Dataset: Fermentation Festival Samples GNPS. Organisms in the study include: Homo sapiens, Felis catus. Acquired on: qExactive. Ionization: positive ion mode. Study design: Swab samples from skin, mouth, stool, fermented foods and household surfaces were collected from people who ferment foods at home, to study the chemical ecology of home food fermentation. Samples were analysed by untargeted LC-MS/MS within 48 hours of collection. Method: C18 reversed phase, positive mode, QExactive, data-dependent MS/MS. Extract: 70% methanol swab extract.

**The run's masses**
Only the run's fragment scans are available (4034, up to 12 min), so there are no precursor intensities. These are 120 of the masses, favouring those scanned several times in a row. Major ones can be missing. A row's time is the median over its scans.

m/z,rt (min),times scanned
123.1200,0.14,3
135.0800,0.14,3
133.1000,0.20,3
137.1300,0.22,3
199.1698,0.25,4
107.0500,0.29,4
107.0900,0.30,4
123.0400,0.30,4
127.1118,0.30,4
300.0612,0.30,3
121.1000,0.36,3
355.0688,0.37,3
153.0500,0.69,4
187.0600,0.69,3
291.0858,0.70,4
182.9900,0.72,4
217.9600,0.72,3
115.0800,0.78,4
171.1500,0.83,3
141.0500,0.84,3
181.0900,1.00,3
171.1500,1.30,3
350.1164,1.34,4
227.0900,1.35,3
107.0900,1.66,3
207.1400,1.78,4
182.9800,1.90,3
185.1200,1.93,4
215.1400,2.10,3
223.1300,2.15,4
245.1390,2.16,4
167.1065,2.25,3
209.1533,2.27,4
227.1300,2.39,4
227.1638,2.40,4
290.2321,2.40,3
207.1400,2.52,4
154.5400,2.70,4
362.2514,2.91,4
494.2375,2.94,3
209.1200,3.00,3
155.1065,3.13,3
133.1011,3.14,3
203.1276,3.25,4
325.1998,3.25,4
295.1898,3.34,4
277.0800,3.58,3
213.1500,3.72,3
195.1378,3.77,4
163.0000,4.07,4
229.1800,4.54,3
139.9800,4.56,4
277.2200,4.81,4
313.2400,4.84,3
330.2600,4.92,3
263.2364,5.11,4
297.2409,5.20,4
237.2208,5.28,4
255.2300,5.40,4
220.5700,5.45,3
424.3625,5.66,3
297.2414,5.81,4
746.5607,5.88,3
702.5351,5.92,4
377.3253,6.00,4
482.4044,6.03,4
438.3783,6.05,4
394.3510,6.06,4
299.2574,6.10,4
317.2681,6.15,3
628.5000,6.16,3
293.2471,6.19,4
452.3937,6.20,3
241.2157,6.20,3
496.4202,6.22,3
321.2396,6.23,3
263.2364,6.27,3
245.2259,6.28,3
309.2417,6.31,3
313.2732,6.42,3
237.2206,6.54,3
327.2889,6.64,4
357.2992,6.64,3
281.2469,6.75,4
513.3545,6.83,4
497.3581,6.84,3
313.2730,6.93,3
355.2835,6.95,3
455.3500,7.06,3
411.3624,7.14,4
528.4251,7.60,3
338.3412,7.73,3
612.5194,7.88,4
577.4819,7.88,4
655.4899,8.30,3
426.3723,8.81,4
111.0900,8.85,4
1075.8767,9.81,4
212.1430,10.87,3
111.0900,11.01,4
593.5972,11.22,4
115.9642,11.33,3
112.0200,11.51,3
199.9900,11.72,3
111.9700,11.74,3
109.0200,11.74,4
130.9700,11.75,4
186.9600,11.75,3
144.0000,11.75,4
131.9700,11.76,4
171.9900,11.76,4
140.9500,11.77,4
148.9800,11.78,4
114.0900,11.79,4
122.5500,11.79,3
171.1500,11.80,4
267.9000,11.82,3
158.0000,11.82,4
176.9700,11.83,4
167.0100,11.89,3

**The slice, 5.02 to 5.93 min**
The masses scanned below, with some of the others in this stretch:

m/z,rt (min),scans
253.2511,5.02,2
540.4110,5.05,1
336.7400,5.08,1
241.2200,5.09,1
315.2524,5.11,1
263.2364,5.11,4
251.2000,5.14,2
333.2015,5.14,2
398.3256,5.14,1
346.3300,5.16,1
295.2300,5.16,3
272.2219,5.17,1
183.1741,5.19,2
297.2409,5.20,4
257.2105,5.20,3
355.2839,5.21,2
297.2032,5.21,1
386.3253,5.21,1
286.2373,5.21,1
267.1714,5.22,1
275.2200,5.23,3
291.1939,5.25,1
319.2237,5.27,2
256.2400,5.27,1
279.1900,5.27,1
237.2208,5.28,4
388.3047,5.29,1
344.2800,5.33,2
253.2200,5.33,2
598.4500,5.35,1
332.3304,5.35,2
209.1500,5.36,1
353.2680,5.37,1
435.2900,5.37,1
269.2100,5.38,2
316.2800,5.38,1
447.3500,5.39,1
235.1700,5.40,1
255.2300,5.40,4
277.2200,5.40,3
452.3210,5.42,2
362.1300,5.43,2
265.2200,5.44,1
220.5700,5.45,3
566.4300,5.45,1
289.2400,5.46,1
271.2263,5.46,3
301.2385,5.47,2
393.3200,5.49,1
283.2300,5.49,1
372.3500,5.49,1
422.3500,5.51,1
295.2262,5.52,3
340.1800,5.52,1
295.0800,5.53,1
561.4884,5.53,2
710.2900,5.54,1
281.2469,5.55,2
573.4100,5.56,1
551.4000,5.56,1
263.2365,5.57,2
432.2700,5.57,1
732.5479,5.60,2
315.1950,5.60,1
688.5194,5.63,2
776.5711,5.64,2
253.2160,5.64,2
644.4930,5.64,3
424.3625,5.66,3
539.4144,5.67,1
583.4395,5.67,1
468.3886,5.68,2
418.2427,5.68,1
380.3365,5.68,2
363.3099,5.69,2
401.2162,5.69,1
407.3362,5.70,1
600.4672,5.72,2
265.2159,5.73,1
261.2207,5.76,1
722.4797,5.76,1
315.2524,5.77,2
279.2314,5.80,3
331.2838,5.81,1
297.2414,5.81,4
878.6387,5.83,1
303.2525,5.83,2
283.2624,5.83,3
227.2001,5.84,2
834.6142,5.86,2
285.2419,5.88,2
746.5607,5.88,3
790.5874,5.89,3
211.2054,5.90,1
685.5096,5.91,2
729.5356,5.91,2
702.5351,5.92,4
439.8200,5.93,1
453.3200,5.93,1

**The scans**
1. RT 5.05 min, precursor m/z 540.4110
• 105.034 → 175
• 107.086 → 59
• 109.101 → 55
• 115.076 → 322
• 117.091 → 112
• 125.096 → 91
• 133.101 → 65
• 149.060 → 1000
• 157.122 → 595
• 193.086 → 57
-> Fragments with one fitting formula: 133.101 C10H13+, 125.096 C8H13O+, 117.091 C6H13O2+, 115.076 C6H11O2+, 109.101 C8H13+, 107.086 C8H11+. No confident formula. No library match.

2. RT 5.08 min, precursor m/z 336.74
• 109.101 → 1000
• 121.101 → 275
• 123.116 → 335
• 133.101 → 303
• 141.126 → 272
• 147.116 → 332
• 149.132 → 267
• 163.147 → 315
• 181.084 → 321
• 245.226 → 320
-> Fragments with one fitting formula: 133.101 C10H13+, 123.116 C9H15+, 109.101 C8H13+. No confident formula. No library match.

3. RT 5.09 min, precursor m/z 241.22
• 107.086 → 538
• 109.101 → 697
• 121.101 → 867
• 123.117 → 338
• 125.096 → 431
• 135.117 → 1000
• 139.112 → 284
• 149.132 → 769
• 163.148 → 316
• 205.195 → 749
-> No confident formula. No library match.

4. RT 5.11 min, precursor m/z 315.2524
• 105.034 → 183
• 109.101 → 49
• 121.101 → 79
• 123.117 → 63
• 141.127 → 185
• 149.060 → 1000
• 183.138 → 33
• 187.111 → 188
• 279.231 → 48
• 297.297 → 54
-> Fragments with one fitting formula: 123.117 C9H15+. No confident formula. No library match.

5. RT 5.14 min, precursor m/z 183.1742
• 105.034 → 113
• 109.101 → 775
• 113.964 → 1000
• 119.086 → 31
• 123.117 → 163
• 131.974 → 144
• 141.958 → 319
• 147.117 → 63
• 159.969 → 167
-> Fragments with one fitting formula: 123.117 C9H15+, 109.101 C8H13+. No confident formula. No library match.

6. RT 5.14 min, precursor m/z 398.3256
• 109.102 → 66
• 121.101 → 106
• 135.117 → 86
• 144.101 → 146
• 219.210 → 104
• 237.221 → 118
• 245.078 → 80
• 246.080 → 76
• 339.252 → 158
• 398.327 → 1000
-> Fragments with one fitting formula: 135.117 C10H15+, 109.102 C8H13+. No confident formula. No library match.

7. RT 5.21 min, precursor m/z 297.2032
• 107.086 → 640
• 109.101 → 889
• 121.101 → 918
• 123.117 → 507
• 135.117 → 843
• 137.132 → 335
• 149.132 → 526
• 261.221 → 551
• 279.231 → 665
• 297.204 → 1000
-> No confident formula. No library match.

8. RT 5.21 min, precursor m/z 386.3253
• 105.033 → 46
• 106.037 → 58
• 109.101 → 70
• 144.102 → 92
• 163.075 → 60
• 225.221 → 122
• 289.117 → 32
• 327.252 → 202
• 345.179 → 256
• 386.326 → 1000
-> Fragments with one fitting formula: 109.101 C8H13+. No confident formula. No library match.

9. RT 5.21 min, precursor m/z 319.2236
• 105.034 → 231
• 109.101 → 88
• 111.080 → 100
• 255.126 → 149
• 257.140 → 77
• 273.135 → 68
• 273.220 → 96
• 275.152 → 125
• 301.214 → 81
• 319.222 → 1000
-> Fragments with one fitting formula: 109.101 C8H13+. No confident formula. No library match.

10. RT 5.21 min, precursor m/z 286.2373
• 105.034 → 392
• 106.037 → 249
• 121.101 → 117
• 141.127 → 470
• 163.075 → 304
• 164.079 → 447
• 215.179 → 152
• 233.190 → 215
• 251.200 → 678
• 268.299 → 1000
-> No confident formula. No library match.

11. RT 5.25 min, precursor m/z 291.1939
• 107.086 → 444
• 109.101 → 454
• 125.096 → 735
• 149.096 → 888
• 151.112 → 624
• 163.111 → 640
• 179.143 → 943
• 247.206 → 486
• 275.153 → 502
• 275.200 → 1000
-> Fragments with one fitting formula: 151.112 C10H15O+, 149.096 C10H13O+, 125.096 C8H13O+, 109.101 C8H13+, 107.086 C8H11+. No confident formula. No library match.

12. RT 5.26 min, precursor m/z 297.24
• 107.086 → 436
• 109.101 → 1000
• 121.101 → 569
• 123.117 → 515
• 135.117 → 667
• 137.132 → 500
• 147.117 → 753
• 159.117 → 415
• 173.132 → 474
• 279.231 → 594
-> Level 3: C18H32O3 | [M+H]+ | FA 18:2;O or isomer. Belongs to fatty acid.
Fragment ions: 107.086: C8H11+; 109.101: C8H13+; 123.117: C9H15+; 135.117: C10H15+; 137.132: C10H17+; 147.117: C11H15+; 159.117: C12H15+; 279.231: C18H31O2+

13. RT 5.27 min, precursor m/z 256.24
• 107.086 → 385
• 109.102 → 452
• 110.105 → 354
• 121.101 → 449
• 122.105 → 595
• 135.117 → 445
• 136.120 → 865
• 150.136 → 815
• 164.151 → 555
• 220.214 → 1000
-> Fragments with one fitting formula: 109.102 C8H13+. No confident formula. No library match.

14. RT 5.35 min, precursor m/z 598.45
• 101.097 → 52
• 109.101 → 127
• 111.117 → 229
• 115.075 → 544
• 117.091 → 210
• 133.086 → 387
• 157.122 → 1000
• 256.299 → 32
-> Fragments with one fitting formula: 133.086 C6H13O3+, 115.075 C6H11O2+, 111.117 C8H15+, 109.101 C8H13+, 101.097 C6H13O+. No confident formula. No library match.

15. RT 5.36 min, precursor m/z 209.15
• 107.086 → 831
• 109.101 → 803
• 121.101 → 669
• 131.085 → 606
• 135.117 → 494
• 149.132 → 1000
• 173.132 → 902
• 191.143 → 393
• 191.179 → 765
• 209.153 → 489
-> No confident formula. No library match.

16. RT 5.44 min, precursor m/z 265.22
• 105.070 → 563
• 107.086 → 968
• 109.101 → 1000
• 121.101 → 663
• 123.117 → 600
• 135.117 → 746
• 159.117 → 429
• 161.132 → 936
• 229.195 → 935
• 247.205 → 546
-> No confident formula. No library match.

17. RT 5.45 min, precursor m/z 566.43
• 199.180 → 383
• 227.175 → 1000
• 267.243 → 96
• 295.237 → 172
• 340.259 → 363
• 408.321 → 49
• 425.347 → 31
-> No confident formula. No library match.

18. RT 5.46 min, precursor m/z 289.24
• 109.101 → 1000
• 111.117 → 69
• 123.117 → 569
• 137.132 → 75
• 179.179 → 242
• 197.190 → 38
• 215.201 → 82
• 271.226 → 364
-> Fragments with one fitting formula: 111.117 C8H15+. No confident formula. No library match.

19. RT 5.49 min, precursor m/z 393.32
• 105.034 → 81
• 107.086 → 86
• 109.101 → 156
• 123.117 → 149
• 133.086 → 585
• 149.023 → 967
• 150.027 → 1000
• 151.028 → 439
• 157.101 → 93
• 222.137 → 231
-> Fragments with one fitting formula: 157.101 C12H13+, 123.117 C9H15+, 109.101 C8H13+, 107.086 C8H11+. No confident formula. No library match.

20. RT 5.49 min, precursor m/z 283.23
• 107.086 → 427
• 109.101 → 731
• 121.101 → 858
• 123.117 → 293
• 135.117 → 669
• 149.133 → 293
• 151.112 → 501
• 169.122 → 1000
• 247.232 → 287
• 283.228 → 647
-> No confident formula. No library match.

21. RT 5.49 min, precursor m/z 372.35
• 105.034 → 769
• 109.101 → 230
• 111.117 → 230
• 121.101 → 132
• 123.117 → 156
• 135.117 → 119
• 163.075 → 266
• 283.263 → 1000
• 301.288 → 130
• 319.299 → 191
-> Fragments with one fitting formula: 135.117 C10H15+, 123.117 C9H15+, 111.117 C8H15+, 109.101 C8H13+. No confident formula. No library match.

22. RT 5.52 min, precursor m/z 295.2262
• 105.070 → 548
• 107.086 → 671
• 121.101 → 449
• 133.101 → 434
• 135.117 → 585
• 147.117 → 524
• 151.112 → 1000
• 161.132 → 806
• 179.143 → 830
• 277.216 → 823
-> Tentative: FA 18:3;O (C18H30O3, [M+H]+). Compound class: fatty acid.
Fragment ions: 105.070: C8H9+; 107.086: C8H11+; 133.101: C10H13+; 135.117: C10H15+; 147.117: C11H15+; 151.112: C10H15O+; 161.132: C12H17+; 179.143: C12H19O+; 277.216: C18H29O2+

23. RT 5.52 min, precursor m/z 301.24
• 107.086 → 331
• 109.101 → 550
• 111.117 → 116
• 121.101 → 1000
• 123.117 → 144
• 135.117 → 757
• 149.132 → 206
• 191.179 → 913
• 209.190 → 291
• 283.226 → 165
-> Fragments with one fitting formula: 123.117 C9H15+, 111.117 C8H15+, 109.101 C8H13+. No confident formula. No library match.

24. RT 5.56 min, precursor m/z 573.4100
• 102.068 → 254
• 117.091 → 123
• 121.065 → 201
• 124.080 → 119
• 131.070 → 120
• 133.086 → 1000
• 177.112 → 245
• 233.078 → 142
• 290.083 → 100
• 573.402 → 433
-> Fragments with one fitting formula: 133.086 C6H13O3+, 121.065 C8H9O+, 117.091 C6H13O2+. No confident formula. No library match.

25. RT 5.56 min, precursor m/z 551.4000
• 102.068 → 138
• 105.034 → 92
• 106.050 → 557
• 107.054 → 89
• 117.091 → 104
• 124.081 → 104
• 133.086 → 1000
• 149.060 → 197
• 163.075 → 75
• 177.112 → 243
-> Fragments with one fitting formula: 133.086 C6H13O3+, 117.091 C6H13O2+, 106.050 C3H8NO3+. No confident formula. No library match.

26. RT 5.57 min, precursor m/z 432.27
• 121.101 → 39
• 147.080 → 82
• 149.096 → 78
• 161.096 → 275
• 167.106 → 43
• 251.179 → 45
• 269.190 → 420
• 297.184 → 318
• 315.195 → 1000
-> No confident formula. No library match.

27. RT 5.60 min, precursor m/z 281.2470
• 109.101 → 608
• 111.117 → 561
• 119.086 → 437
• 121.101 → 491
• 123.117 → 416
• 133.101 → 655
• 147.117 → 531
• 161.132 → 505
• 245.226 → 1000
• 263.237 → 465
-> C18H32O2, [M+H]+: FA 18:2 or an isomer (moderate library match). Belongs to fatty acid.
Fragment ions: 109.101: C8H13+; 111.117: C8H15+; 119.086: C9H11+; 123.117: C9H15+; 133.101: C10H13+; 147.117: C11H15+; 245.226: C18H29+; 263.237: C18H31O+

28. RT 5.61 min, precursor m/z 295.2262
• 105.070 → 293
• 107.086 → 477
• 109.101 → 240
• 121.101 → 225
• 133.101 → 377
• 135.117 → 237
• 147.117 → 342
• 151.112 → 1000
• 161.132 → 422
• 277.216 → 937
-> Level 3: C18H30O3 | [M+H]+ | FA 18:3;O or isomer. Compound class: fatty acid.
Fragment ions: 105.070: C8H9+; 107.086: C8H11+; 109.101: C8H13+; 133.101: C10H13+; 135.117: C10H15+; 147.117: C11H15+; 151.112: C10H15O+; 161.132: C12H17+; 277.216: C18H29O2+

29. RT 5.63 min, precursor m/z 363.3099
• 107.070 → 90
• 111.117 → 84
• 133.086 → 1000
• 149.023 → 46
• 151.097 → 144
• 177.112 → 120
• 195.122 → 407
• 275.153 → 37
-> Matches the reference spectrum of 3,6,9,12-Tetraoxatetracosan-1-ol. Formula C20H42O5, ion [M+H]+, structure CCCCCCCCCCCCOCCOCCOCCOCCO. Chain isomers are possible.
Fragment ions: 151.097: C6H15O4+; 195.122: C8H19O5+

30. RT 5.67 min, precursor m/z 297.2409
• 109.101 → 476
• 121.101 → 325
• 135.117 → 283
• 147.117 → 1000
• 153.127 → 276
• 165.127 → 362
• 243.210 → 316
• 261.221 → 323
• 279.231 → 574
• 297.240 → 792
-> Tentative: FA 18:2;O (C18H32O3, [M+H]+). Belongs to fatty acid.
Fragment ions: 109.101: C8H13+; 135.117: C10H15+; 147.117: C11H15+; 153.127: C10H17O+; 165.127: C11H17O+; 243.210: C18H27+; 261.221: C18H29O+; 279.231: C18H31O2+; 297.240: C18H33O3+ (precursor)

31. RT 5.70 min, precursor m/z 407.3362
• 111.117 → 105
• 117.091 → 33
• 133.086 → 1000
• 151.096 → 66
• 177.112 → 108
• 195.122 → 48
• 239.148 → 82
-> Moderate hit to Laureth-5, CCCCCCCCCCCCOCCOCCOCCOCCOCCO; C22H46O6 as [M+H]+. The formula is firmer than the structure. Branching and double-bond position are not determined by this spectrum. Compound class: Organooxygen compounds.
Fragment ions: 111.117: C8H15+; 117.091: C6H13O2+; 151.096: C6H15O4+; 195.122: C8H19O5+; 239.148: C10H23O6+

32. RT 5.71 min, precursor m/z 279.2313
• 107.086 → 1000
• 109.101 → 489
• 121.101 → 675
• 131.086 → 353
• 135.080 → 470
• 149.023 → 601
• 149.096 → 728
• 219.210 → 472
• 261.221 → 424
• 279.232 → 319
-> [M+H]+ of C18H30O2. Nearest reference: FA 18:3; the fit is partial. Belongs to fatty acid.
Fragment ions: 107.086: C8H11+; 109.101: C8H13+; 131.086: C10H11+; 135.080: C9H11O+; 149.096: C10H13O+; 219.210: C16H27+; 261.221: C18H29O+; 279.232: C18H31O2+ (precursor)

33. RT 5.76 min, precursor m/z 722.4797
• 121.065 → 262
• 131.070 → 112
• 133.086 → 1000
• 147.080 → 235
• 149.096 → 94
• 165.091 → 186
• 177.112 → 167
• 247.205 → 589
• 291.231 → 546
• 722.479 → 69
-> Fragments with one fitting formula: 149.096 C10H13O+, 133.086 C6H13O3+, 121.065 C8H9O+. No confident formula. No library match.

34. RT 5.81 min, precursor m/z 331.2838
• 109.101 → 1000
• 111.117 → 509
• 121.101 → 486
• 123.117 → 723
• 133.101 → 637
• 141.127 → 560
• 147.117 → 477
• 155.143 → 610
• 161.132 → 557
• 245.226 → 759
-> Fragments with one fitting formula: 155.143 C10H19O+, 141.127 C9H17O+, 123.117 C9H15+, 111.117 C8H15+, 109.101 C8H13+. No confident formula. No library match.

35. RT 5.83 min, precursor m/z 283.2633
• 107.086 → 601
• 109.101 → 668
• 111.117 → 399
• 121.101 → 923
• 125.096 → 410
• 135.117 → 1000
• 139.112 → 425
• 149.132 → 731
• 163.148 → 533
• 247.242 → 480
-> Tentative: FA 18:1 (C18H34O2, [M+H]+). The chain is known only by its carbons and double bonds. Belongs to fatty acid.
Fragment ions: 107.086: C8H11+; 109.101: C8H13+; 111.117: C8H15+; 125.096: C8H13O+; 135.117: C10H15+; 139.112: C9H15O+; 149.132: C11H17+; 247.242: C18H31+

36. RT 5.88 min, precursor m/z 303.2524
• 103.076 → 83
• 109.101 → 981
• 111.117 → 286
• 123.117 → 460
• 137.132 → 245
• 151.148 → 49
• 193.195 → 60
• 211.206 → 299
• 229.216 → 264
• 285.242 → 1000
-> Tentative: MG 14:0 (C17H34O4, [M+H]+). Class: monoacylglycerol.
Fragment ions: 109.101: C8H13+; 111.117: C8H15+; 123.117: C9H15+; 137.132: C10H17+; 193.195: C14H25+; 211.206: C14H27O+; 229.216: C14H29O2+; 285.242: C17H33O3+

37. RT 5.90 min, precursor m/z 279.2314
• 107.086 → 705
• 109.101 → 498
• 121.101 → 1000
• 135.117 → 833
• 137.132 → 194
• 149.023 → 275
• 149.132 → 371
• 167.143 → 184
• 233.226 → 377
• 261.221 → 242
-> [M+H]+ of C18H30O2. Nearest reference: FA 18:3; the fit is partial. Class: fatty acid.
Fragment ions: 107.086: C8H11+; 109.101: C8H13+; 135.117: C10H15+; 137.132: C10H17+; 149.132: C11H17+; 233.226: C17H29+; 261.221: C18H29O+

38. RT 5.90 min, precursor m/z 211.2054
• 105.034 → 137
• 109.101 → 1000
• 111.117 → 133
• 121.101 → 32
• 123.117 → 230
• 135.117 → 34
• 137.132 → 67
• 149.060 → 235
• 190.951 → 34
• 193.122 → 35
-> Fragments with one fitting formula: 137.132 C10H17+, 123.117 C9H15+, 111.117 C8H15+, 109.101 C8H13+. No confident formula. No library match.

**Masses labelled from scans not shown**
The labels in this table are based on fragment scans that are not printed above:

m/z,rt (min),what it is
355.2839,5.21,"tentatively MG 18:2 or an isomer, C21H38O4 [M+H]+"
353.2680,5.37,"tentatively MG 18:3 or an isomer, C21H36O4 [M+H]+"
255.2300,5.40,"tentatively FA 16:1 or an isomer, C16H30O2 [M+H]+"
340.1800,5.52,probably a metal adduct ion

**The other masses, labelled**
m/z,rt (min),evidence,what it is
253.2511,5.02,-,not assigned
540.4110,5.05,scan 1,not assigned
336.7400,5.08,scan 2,not assigned
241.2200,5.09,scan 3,not assigned
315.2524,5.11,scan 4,not assigned
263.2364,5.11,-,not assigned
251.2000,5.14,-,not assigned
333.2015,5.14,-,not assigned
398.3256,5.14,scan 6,not assigned
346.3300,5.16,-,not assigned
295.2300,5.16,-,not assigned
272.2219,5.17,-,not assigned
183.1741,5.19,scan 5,not assigned
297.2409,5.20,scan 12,"tentatively FA 18:2;O or an isomer, C18H32O3 [M+H]+"
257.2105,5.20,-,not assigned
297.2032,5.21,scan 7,not assigned
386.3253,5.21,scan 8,not assigned
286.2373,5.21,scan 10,not assigned
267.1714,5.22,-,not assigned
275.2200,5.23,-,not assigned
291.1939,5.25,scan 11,not assigned
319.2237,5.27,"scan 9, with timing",probably [M+Na]+ of the molecule that gives 297.2409 (tentatively FA 18:2;O or an isomer)
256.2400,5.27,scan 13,not assigned
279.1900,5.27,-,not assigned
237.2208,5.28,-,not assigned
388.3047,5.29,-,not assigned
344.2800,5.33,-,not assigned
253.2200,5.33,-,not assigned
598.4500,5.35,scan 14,not assigned
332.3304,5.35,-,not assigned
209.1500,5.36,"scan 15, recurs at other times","not assigned (perhaps background, or a peak's tail)"
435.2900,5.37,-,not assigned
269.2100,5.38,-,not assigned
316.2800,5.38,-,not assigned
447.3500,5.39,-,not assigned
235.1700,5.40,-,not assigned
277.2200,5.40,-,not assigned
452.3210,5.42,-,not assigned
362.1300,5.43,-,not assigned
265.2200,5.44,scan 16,not assigned
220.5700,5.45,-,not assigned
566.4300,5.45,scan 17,not assigned
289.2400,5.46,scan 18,not assigned
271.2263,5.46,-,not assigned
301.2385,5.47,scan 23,not assigned
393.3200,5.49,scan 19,not assigned
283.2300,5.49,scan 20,not assigned
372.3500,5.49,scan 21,not assigned
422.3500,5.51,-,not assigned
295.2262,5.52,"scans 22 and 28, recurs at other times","tentatively FA 18:3;O or an isomer, C18H30O3 [M+H]+ (perhaps background, or a peak's tail)"
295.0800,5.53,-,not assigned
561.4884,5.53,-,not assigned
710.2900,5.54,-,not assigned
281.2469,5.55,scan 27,"tentatively FA 18:2 or an isomer, C18H32O2 [M+H]+"
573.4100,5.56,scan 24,not assigned
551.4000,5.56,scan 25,not assigned
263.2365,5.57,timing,probably [M+H-H2O]+ of the molecule that gives 281.2469 (tentatively FA 18:2 or an isomer)
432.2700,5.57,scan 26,not assigned
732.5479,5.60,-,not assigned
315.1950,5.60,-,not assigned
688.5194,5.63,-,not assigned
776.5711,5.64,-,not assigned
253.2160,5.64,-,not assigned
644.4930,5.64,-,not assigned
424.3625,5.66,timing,"probably [M+NH4]+ of the molecule that gives 407.3362 (tentatively Laureth-5 or an isomer), usually a lab contaminant"
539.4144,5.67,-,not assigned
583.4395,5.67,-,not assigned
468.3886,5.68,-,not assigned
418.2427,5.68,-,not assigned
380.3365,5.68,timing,"probably [M+NH4]+ of the molecule that gives 363.3099 (putatively 3,6,9,12-Tetraoxatetracosan-1-ol or an isomer), usually a lab contaminant"
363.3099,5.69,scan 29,"putatively 3,6,9,12-Tetraoxatetracosan-1-ol or an isomer, C20H42O5 [M+H]+, usually a lab contaminant"
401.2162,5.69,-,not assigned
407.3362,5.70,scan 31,"tentatively Laureth-5 or an isomer, C22H46O6 [M+H]+, usually a lab contaminant"
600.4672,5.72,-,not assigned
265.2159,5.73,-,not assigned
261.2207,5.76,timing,probably [M+H-2H2O]+ of the molecule that gives 297.2414 (tentatively FA 18:2;O or an isomer)
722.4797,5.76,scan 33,not assigned
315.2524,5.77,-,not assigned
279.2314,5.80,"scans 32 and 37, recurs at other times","tentatively FA 18:3 or an isomer, C18H30O2 [M+H]+ (perhaps background, or a peak's tail)"
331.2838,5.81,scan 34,not assigned
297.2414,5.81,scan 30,"tentatively FA 18:2;O or an isomer, C18H32O3 [M+H]+"
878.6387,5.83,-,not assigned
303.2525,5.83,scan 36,"tentatively MG 14:0 or an isomer, C17H34O4 [M+H]+"
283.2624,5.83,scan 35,"tentatively FA 18:1 or an isomer, C18H34O2 [M+H]+"
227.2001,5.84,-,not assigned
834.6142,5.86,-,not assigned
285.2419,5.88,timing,probably [M+H-H2O]+ of the molecule that gives 303.2525 (tentatively MG 14:0 or an isomer)
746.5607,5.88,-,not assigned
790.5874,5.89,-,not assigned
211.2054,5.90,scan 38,not assigned
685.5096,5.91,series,"likely a PEG-type polymer or detergent, one of a series 44.026 Da apart in neutral mass"
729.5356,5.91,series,"likely a PEG-type polymer or detergent, one of a series 44.026 Da apart in neutral mass"
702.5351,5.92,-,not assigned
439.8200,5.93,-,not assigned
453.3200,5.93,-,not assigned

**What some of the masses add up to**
- At 5.20 min, 2 masses probably come from one molecule, tentatively FA 18:2;O or an isomer (C18H32O3): 297.2409 [M+H]+ and 319.2237 [M+Na]+.
- At 5.55 min, 2 masses probably come from one molecule, tentatively FA 18:2 or an isomer (C18H32O2): 281.2469 [M+H]+ and 263.2365 [M+H-H2O]+.
- At 5.69 min, 2 masses probably come from one molecule, putatively 3,6,9,12-Tetraoxatetracosan-1-ol or an isomer (C20H42O5), usually a lab contaminant: 363.3099 [M+H]+ and 380.3365 [M+NH4]+.
- At 5.70 min, 2 masses probably come from one molecule, tentatively Laureth-5 or an isomer (C22H46O6), usually a lab contaminant: 407.3362 [M+H]+ and 424.3625 [M+NH4]+.
- At 5.81 min, 2 masses probably come from one molecule, tentatively FA 18:2;O or an isomer (C18H32O3): 297.2414 [M+H]+ and 261.2207 [M+H-2H2O]+.
- At 5.83 min, 2 masses probably come from one molecule, tentatively MG 14:0 or an isomer (C17H34O4): 303.2525 [M+H]+ and 285.2419 [M+H-H2O]+.